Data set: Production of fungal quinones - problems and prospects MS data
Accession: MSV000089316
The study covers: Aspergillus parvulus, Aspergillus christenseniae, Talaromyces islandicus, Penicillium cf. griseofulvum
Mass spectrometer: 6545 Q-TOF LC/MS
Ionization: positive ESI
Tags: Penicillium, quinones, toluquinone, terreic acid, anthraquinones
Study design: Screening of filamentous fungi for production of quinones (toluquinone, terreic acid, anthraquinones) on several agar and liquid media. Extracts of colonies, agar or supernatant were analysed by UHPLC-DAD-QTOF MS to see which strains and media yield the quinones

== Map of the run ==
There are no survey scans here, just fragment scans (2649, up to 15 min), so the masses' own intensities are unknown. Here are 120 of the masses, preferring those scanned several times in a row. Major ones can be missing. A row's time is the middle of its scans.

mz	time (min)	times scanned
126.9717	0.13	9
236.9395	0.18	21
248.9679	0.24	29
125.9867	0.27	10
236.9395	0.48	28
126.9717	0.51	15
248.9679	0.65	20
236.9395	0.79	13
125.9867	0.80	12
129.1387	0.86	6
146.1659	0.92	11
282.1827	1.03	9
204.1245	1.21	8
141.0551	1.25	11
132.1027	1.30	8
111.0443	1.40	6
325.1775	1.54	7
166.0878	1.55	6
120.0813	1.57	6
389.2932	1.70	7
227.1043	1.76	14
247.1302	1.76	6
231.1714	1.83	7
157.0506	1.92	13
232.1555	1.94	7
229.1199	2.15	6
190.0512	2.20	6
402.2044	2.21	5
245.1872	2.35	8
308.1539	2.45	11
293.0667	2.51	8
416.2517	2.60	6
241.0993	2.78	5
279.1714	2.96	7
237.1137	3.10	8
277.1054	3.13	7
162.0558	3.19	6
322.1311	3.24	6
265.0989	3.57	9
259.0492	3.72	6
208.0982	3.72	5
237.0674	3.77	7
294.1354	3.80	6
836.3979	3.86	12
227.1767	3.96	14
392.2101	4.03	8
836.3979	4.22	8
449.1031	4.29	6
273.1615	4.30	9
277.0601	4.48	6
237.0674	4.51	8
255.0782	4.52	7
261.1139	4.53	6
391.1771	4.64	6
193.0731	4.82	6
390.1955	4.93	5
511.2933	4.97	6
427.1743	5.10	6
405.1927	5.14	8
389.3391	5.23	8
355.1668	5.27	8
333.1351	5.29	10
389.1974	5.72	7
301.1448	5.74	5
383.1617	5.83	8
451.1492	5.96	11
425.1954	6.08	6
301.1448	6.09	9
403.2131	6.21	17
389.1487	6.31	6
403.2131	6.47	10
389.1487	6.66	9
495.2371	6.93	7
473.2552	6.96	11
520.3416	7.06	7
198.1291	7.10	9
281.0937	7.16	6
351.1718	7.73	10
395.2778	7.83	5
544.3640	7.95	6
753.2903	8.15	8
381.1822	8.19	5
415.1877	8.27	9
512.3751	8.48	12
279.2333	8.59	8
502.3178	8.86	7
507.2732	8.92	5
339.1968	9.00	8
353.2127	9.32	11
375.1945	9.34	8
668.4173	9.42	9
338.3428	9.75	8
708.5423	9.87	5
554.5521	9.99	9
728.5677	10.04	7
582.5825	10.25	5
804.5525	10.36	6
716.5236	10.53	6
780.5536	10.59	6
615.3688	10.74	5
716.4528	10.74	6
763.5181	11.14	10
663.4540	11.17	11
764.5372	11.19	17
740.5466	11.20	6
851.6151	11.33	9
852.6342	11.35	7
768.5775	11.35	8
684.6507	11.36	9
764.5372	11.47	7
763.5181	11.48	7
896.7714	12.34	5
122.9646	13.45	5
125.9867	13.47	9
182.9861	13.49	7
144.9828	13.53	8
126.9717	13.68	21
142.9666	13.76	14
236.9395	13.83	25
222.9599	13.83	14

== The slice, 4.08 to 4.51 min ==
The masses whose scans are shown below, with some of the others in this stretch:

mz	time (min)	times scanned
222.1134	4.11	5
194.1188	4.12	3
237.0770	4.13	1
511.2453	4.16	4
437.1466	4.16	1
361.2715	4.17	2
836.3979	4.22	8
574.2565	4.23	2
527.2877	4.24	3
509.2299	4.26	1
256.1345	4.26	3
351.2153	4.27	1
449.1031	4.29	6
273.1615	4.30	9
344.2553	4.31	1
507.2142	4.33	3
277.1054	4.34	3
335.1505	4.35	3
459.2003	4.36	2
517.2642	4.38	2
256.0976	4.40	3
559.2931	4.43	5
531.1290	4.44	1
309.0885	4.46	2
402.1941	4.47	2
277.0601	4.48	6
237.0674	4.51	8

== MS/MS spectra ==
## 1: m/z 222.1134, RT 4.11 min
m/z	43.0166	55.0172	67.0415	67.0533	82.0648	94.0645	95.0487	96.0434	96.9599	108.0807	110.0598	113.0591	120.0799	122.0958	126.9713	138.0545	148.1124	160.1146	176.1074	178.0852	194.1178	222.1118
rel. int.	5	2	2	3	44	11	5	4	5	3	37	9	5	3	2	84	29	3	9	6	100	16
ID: Likely formula C12H15NO3 ([M+H]+, ion C12H16NO3+). (p = 0.79).
Assigned peaks:
- 222.1118 = C12H16NO3+ (precursor)
- 194.1178 = C11H16NO2+ (CO lost)
- 178.0852 = C10H12NO2+ (C2H4O lost)
- 176.1074 = C11H14NO+ (CH2O2 lost)
- 148.1124 = C10H14N+ (C2H2O3 lost)
- 138.0545 = C7H8NO2+ (C5H8O lost)
- 120.0799 = C8H10N+
- 113.0591 = C6H9O2+
- 110.0598 = C6H8NO+
- 95.0487 = C6H7O+
- 94.0645 = C6H8N+
- 82.0648 = C5H8N+

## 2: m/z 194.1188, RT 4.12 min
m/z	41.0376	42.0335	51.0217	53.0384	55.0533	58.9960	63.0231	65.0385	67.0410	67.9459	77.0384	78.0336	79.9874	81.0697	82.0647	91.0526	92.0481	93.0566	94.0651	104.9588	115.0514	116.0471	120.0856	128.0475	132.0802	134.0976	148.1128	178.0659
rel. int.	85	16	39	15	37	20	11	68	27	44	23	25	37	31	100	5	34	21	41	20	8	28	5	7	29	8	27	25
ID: Likely formula C11H15NO2 ([M+H]+, ion C11H16NO2+). (p = 0.92).
Assigned peaks:
- 132.0802 = C9H10N+ (C2H6O2 lost)
- 94.0651 = C6H8N+
- 93.0566 = C6H7N+•
- 92.0481 = C6H6N+
- 82.0647 = C5H8N+
- 81.0697 = C6H9+
- 78.0336 = C5H4N+
- 77.0384 = C6H5+
- 65.0385 = C5H5+
- 63.0231 = C5H3+
- 55.0533 = C4H7+
- 53.0384 = C4H5+
- 51.0217 = C4H3+
- 42.0335 = C2H4N+
- 41.0376 = C3H5+

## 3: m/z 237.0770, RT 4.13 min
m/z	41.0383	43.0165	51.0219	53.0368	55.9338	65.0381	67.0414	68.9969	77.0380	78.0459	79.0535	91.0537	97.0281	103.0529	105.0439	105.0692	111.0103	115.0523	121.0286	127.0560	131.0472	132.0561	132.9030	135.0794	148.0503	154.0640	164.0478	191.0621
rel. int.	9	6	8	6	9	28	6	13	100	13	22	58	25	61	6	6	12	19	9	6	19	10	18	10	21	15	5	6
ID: Likely formula C12H12O5 ([M+H]+, ion C12H13O5+). (p = 0.97).
Assigned peaks:
- 135.0794 = C9H11O+
- 121.0286 = C7H5O2+
- 105.0692 = C8H9+
- 103.0529 = C8H7+
- 97.0281 = C5H5O2+
- 91.0537 = C7H7+
- 79.0535 = C6H7+
- 78.0459 = C6H6+•
- 77.0380 = C6H5+
- 68.9969 = C3HO2+
- 65.0381 = C5H5+
- 51.0219 = C4H3+
- 41.0383 = C3H5+

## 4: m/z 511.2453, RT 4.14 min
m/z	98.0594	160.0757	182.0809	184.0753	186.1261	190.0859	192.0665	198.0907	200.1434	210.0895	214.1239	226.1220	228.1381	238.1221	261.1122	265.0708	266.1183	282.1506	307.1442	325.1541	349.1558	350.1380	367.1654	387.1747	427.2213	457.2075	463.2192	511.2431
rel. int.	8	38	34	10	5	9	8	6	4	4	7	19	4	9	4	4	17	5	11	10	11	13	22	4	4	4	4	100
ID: Losses from the precursor: 3 H2O to 457.2075. Candidate ion formulas, none certain: C28H35N2O7+, score 0.08. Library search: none.

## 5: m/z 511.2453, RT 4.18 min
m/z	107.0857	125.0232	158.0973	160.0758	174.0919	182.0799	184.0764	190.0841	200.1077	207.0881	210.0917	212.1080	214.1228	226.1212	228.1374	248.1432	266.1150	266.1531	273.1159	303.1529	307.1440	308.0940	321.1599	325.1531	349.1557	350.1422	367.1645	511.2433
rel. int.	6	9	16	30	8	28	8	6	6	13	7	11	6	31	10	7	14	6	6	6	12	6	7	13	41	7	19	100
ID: By mass alone: 107.0857 C8H11+. No formula scored well. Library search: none.

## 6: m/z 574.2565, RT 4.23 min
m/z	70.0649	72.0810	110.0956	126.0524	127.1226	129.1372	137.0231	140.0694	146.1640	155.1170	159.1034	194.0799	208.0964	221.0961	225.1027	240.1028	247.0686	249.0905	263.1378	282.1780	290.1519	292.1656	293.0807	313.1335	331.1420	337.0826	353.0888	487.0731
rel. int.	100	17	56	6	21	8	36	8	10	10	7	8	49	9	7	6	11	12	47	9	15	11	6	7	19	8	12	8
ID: By mass alone: 146.1640 C7H20N3+, 129.1372 C7H17N2+, 127.1226 C7H15N2+, 110.0956 C7H12N+, 72.0810 C4H10N+, 70.0649 C4H8N+. Commonly read as 70.0649 (proline immonium), though other structures fit. Candidate ion formulas, none certain: C32H36N3O7+, score 0.10. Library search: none.

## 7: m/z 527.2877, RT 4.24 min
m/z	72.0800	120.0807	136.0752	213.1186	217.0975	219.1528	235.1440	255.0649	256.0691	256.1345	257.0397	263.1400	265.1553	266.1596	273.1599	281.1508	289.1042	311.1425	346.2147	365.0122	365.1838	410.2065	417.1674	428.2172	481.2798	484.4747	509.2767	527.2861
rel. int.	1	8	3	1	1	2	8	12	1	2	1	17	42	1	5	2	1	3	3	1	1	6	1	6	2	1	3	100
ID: Likely formula C28H38N4O6 ([M+H]+, ion C28H39N4O6+). (p = 0.97).
Possible structures for C28H38N4O6 [M+H]+ (probability):
- CC(C)C(N)C(=O)NC(Cc1ccc(O)cc1)C(=O)NC(Cc1ccccc1)C(=O)NC(C(=O)O)C(C)C (in silico) 0.18
- not listed 0.82
Assigned peaks:
- 527.2861 = C28H39N4O6+ (precursor)
- 509.2767 = C28H37N4O5+ (H2O lost)
- 481.2798 = C27H37N4O4+ (CH2O2 lost)
- 428.2172 = C23H30N3O5+ (C5H9NO lost)
- 410.2065 = C23H28N3O4+
- 346.2147 = C24H28NO+
- 273.1599 = C16H21N2O2+
- 265.1553 = C14H21N2O3+
- 263.1400 = C14H19N2O3+
- 235.1440 = C13H19N2O2+
- 136.0752 = C8H10NO+
- 120.0807 = C8H10N+

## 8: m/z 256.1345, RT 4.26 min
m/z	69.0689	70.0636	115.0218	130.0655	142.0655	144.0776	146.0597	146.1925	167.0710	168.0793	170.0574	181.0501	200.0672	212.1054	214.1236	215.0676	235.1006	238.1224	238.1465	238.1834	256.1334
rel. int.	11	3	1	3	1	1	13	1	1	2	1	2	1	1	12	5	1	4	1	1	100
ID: Likely formula C16H17NO2 ([M+H]+, ion C16H18NO2+). A better scan would help confirm this. (p = 0.71).
Assigned peaks:
- 256.1334 = C16H18NO2+ (precursor)
- 238.1224 = C16H16NO+ (H2O lost)
- 212.1054 = C14H14NO+ (C2H4O lost)
- 168.0793 = C12H10N+ (C4H8O2 lost)
- 146.0597 = C9H8NO+
- 142.0655 = C10H8N+
- 130.0655 = C9H8N+
- 69.0689 = C5H9+

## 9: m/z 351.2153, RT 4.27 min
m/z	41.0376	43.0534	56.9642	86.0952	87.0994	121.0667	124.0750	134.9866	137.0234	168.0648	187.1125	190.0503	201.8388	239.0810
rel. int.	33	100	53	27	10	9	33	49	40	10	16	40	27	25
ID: By mass alone: 86.0952 C5H12N+, 43.0534 C3H7+, 41.0376 C3H5+. Commonly read as 86.0952 (leucine or isoleucine immonium), though other structures fit. No formula scored well. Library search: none.

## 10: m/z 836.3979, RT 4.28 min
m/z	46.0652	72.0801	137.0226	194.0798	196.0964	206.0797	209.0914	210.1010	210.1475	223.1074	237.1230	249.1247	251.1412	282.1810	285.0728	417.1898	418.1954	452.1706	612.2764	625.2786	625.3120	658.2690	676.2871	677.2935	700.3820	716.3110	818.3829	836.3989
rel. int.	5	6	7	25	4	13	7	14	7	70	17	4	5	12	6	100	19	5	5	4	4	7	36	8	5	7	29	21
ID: Losses from the precursor: H2O to 818.3829. By mass alone: 72.0801 C4H10N+. No formula scored well. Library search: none.

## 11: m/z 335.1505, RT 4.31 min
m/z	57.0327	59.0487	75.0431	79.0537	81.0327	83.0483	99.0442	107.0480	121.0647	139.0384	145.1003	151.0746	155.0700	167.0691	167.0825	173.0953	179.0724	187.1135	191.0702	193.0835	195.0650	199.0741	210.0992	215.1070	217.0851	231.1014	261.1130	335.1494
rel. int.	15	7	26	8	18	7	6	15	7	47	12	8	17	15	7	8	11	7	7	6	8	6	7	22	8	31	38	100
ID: Tentatively Asteltoxin G, COc1cc(=O)oc(C=CC=CC=CC2OCC(C)(O)C2O)c1C or a related isomer (C18H22O6, [M+H]+). (p = 0.51).
Possible structures for C18H22O6 [M+H]+ (probability):
- Asteltoxin G, COc1cc(=O)oc(C=CC=CC=CC2OCC(C)(O)C2O)c1C 0.40
- COc1cc(C=CC=CC=CC2OCC(C)(O)C2O)oc(=O)c1C (in silico) 0.03
- not listed 0.57
Assigned peaks:
- 335.1494 = C18H23O6+ (precursor)
- 261.1130 = C15H17O4+ (C3H6O2 lost)
- 231.1014 = C14H15O3+
- 217.0851 = C13H13O3+
- 215.1070 = C14H15O2+
- 199.0741 = C13H11O2+
- 195.0650 = C10H11O4+
- 191.0702 = C11H11O3+
- 173.0953 = C12H13O+
- 167.0691 = C9H11O3+
- 155.0700 = C8H11O3+
- 151.0746 = C9H11O2+
- 145.1003 = C11H13+
- 139.0384 = C7H7O3+
- 121.0647 = C8H9O+
- 107.0480 = C7H7O+
- 99.0442 = C5H7O2+
- 83.0483 = C5H7O+
- 81.0327 = C5H5O+
- 79.0537 = C6H7+
- 75.0431 = C3H7O2+
- 59.0487 = C3H7O+
- 57.0327 = C3H5O+

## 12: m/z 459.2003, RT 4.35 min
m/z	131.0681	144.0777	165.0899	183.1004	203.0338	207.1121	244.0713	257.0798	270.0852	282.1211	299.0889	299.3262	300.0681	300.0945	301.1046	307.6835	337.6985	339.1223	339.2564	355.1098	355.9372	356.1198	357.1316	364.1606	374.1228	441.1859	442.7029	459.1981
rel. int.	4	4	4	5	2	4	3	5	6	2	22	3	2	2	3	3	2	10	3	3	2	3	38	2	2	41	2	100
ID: Formula C21H26N6O6 ([M+H]+), rings plus double bonds: 12. No structure assigned.
Assigned peaks:
- 459.1981 = C21H27N6O6+ (precursor)
- 441.1859 = C21H25N6O5+ (H2O lost)
- 374.1228 = C20H16N5O3+
- 364.1606 = C16H22N5O5+ (C5H5NO lost)
- 257.0798 = C15H13O4+
- 244.0713 = C12H10N3O3+
- 207.1121 = C11H15N2O2+
- 183.1004 = C10H15O3+
- 165.0899 = C10H13O2+

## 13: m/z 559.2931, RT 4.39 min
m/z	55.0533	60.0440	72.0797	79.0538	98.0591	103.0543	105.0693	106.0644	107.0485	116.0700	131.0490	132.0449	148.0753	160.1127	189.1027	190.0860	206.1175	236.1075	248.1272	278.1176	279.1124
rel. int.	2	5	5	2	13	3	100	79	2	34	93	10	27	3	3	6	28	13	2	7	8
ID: Best ion formula, uncertain: C32H39N4O5+. (p = 0.73).
Assigned peaks:
- 279.1124 = C17H15N2O2+
- 278.1176 = C18H16NO2+
- 236.1075 = C16H14NO+
- 206.1175 = C12H16NO2+
- 190.0860 = C11H12NO2+
- 148.0753 = C9H10NO+
- 132.0449 = C8H6NO+
- 131.0490 = C9H7O+
- 116.0700 = C5H10NO2+
- 106.0644 = C7H8N+
- 105.0693 = C8H9+
- 98.0591 = C5H8NO+
- 72.0797 = C4H10N+
- 60.0440 = C2H6NO+

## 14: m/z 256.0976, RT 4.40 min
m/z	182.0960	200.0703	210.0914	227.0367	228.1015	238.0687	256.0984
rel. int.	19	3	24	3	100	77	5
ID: Best ion formula, uncertain: C15H14NO3+. (p = 0.57).
Possible structures for C15H13NO3 [M+H]+ (probability):
- O=Cc1ccc2n1C(Cc1ccccc1)C(=O)OC2 0.39
- not listed 0.61
Assigned peaks:
- 256.0984 = C15H14NO3+ (precursor)
- 228.1015 = C14H14NO2+ (CO lost)
- 210.0914 = C14H12NO+ (CH2O2 lost)
- 182.0960 = C13H12N+ (C2H2O3 lost)

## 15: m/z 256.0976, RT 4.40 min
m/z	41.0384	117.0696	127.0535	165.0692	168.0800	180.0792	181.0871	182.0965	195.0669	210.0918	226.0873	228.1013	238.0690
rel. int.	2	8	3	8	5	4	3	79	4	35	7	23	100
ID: Best ion formula, uncertain: C15H14NO3+. (p = 0.57).
Possible structures for C15H13NO3 [M+H]+ (probability):
- O=Cc1ccc2n1C(Cc1ccccc1)C(=O)OC2 0.39
- not listed 0.61
Assigned peaks:
- 228.1013 = C14H14NO2+ (CO lost)
- 210.0918 = C14H12NO+ (CH2O2 lost)
- 182.0965 = C13H12N+ (C2H2O3 lost)
- 168.0800 = C12H10N+ (C3H4O3 lost)
- 165.0692 = C13H9+ (C2H5NO3 lost)
- 117.0696 = C9H9+

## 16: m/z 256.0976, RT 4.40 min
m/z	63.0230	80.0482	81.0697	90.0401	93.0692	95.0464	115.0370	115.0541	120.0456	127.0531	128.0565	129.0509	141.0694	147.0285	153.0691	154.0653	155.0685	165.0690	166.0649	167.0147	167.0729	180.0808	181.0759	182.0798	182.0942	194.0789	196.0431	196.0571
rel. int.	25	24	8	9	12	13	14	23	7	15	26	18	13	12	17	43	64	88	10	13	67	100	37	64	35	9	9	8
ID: Composition C15H14NO3+; not identified further. (p = 0.98).
Assigned peaks:
- 180.0808 = C13H10N+ (C2H4O3 lost)
- 167.0729 = C12H9N+•
- 166.0649 = C12H8N+ (C3H6O3 lost)
- 165.0690 = C13H9+ (C2H5NO3 lost)
- 154.0653 = C11H8N+
- 153.0691 = C12H9+
- 141.0694 = C11H9+
- 127.0531 = C10H7+
- 115.0541 = C9H7+
- 93.0692 = C7H9+
- 81.0697 = C6H9+
- 80.0482 = C5H6N+
- 63.0230 = C5H3+

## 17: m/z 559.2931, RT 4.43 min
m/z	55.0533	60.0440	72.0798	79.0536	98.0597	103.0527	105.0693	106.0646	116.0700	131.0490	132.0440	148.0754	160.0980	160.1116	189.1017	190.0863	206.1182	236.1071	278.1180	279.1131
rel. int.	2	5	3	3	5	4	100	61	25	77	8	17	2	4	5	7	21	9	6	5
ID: Best ion formula, uncertain: C32H39N4O5+. (p = 0.73).
Assigned peaks:
- 279.1131 = C17H15N2O2+
- 278.1180 = C18H16NO2+
- 236.1071 = C16H14NO+
- 206.1182 = C12H16NO2+
- 190.0863 = C11H12NO2+
- 189.1017 = C11H13N2O+
- 160.1116 = C11H14N+
- 148.0754 = C9H10NO+
- 132.0440 = C8H6NO+
- 131.0490 = C9H7O+
- 116.0700 = C5H10NO2+
- 106.0646 = C7H8N+
- 105.0693 = C8H9+
- 98.0597 = C5H8NO+
- 60.0440 = C2H6NO+

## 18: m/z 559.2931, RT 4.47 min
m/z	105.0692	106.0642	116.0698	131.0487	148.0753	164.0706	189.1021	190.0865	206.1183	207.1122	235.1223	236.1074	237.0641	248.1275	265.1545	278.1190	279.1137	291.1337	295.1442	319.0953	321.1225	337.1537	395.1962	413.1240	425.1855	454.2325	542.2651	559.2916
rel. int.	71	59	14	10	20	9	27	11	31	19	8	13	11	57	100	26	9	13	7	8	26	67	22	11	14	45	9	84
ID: Likely formula C32H38N4O5 ([M+H]+, ion C32H39N4O5+). (p = 0.87).
Possible structures for C32H38N4O5 [M+H]+ (probability):
- CC(C)C(NC(=O)CC(NC(=O)CC(NC(=O)CC(N)c1ccccc1)c1ccccc1)c1ccccc1)C(=O)O (in silico) 0.20
- not listed 0.80
Assigned peaks:
- 559.2916 = C32H39N4O5+ (precursor)
- 542.2651 = C32H36N3O5+ (NH3 lost)
- 454.2325 = C25H32N3O5+
- 425.1855 = C27H25N2O3+
- 413.1240 = C25H19NO5+•
- 395.1962 = C23H27N2O4+
- 337.1537 = C20H21N2O3+
- 321.1225 = C19H17N2O3+
- 319.0953 = C20H15O4+
- 295.1442 = C18H19N2O2+
- 291.1337 = C15H19N2O4+
- 279.1137 = C17H15N2O2+
- 265.1545 = C14H21N2O3+
- 248.1275 = C14H18NO3+
- 237.0641 = C14H9N2O2+
- 236.1074 = C16H14NO+
- 235.1223 = C16H15N2+
- 207.1122 = C11H15N2O2+
- 206.1183 = C12H16NO2+
- 190.0865 = C11H12NO2+
- 189.1021 = C11H13N2O+
- 164.0706 = C9H10NO2+
- 148.0753 = C9H10NO+
- 131.0487 = C9H7O+
- 116.0698 = C5H10NO2+
- 106.0642 = C7H8N+
- 105.0692 = C8H9+

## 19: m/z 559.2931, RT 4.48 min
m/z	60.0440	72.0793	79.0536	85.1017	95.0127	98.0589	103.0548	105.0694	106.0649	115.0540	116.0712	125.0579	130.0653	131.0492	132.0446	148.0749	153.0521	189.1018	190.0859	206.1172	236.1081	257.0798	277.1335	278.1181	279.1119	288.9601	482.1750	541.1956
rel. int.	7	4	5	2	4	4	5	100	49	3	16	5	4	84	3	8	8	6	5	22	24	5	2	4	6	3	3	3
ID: Best ion formula, uncertain: C32H39N4O5+. (p = 0.73).
Assigned peaks:
- 279.1119 = C17H15N2O2+
- 206.1172 = C12H16NO2+
- 190.0859 = C11H12NO2+
- 189.1018 = C11H13N2O+
- 148.0749 = C9H10NO+
- 131.0492 = C9H7O+
- 130.0653 = C9H8N+
- 116.0712 = C5H10NO2+
- 106.0649 = C7H8N+
- 105.0694 = C8H9+
- 103.0548 = C8H7+
- 98.0589 = C5H8NO+
- 79.0536 = C6H7+
- 60.0440 = C2H6NO+

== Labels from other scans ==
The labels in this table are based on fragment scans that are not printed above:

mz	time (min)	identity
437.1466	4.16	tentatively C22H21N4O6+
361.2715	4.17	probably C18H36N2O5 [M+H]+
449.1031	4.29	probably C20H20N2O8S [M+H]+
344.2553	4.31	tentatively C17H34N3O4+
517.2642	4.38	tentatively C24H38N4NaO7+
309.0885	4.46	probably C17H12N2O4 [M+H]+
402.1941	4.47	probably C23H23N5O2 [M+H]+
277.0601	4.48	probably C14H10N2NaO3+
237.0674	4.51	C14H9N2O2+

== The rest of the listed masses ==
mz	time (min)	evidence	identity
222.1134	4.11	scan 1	probably C12H15NO3 [M+H]+
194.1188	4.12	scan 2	probably C11H15NO2 [M+H]+
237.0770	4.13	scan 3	probably C12H12O5 [M+H]+
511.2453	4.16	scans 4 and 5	unknown
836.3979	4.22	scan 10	unknown
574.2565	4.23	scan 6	unknown
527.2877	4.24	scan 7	probably C28H38N4O6 [M+H]+
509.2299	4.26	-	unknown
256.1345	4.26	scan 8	probably C16H17NO2 [M+H]+
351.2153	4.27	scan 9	unknown
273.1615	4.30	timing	probably [M+NH4]+ of the molecule that gives 256.1345 (C16H17NO2)
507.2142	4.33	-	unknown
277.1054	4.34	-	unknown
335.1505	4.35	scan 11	tentatively Asteltoxin G or an isomer, C18H22O6 [M+H]+
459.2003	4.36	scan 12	probably C21H26N6O6 [M+H]+
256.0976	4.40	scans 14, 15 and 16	tentatively C15H14NO3+
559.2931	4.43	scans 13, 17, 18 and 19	probably C32H38N4O5 [M+H]+
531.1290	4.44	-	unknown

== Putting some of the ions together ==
- At 4.26 min, 2 masses probably come from one molecule, C16H17NO2: 256.1345 [M+H]+ and 273.1615 [M+NH4]+.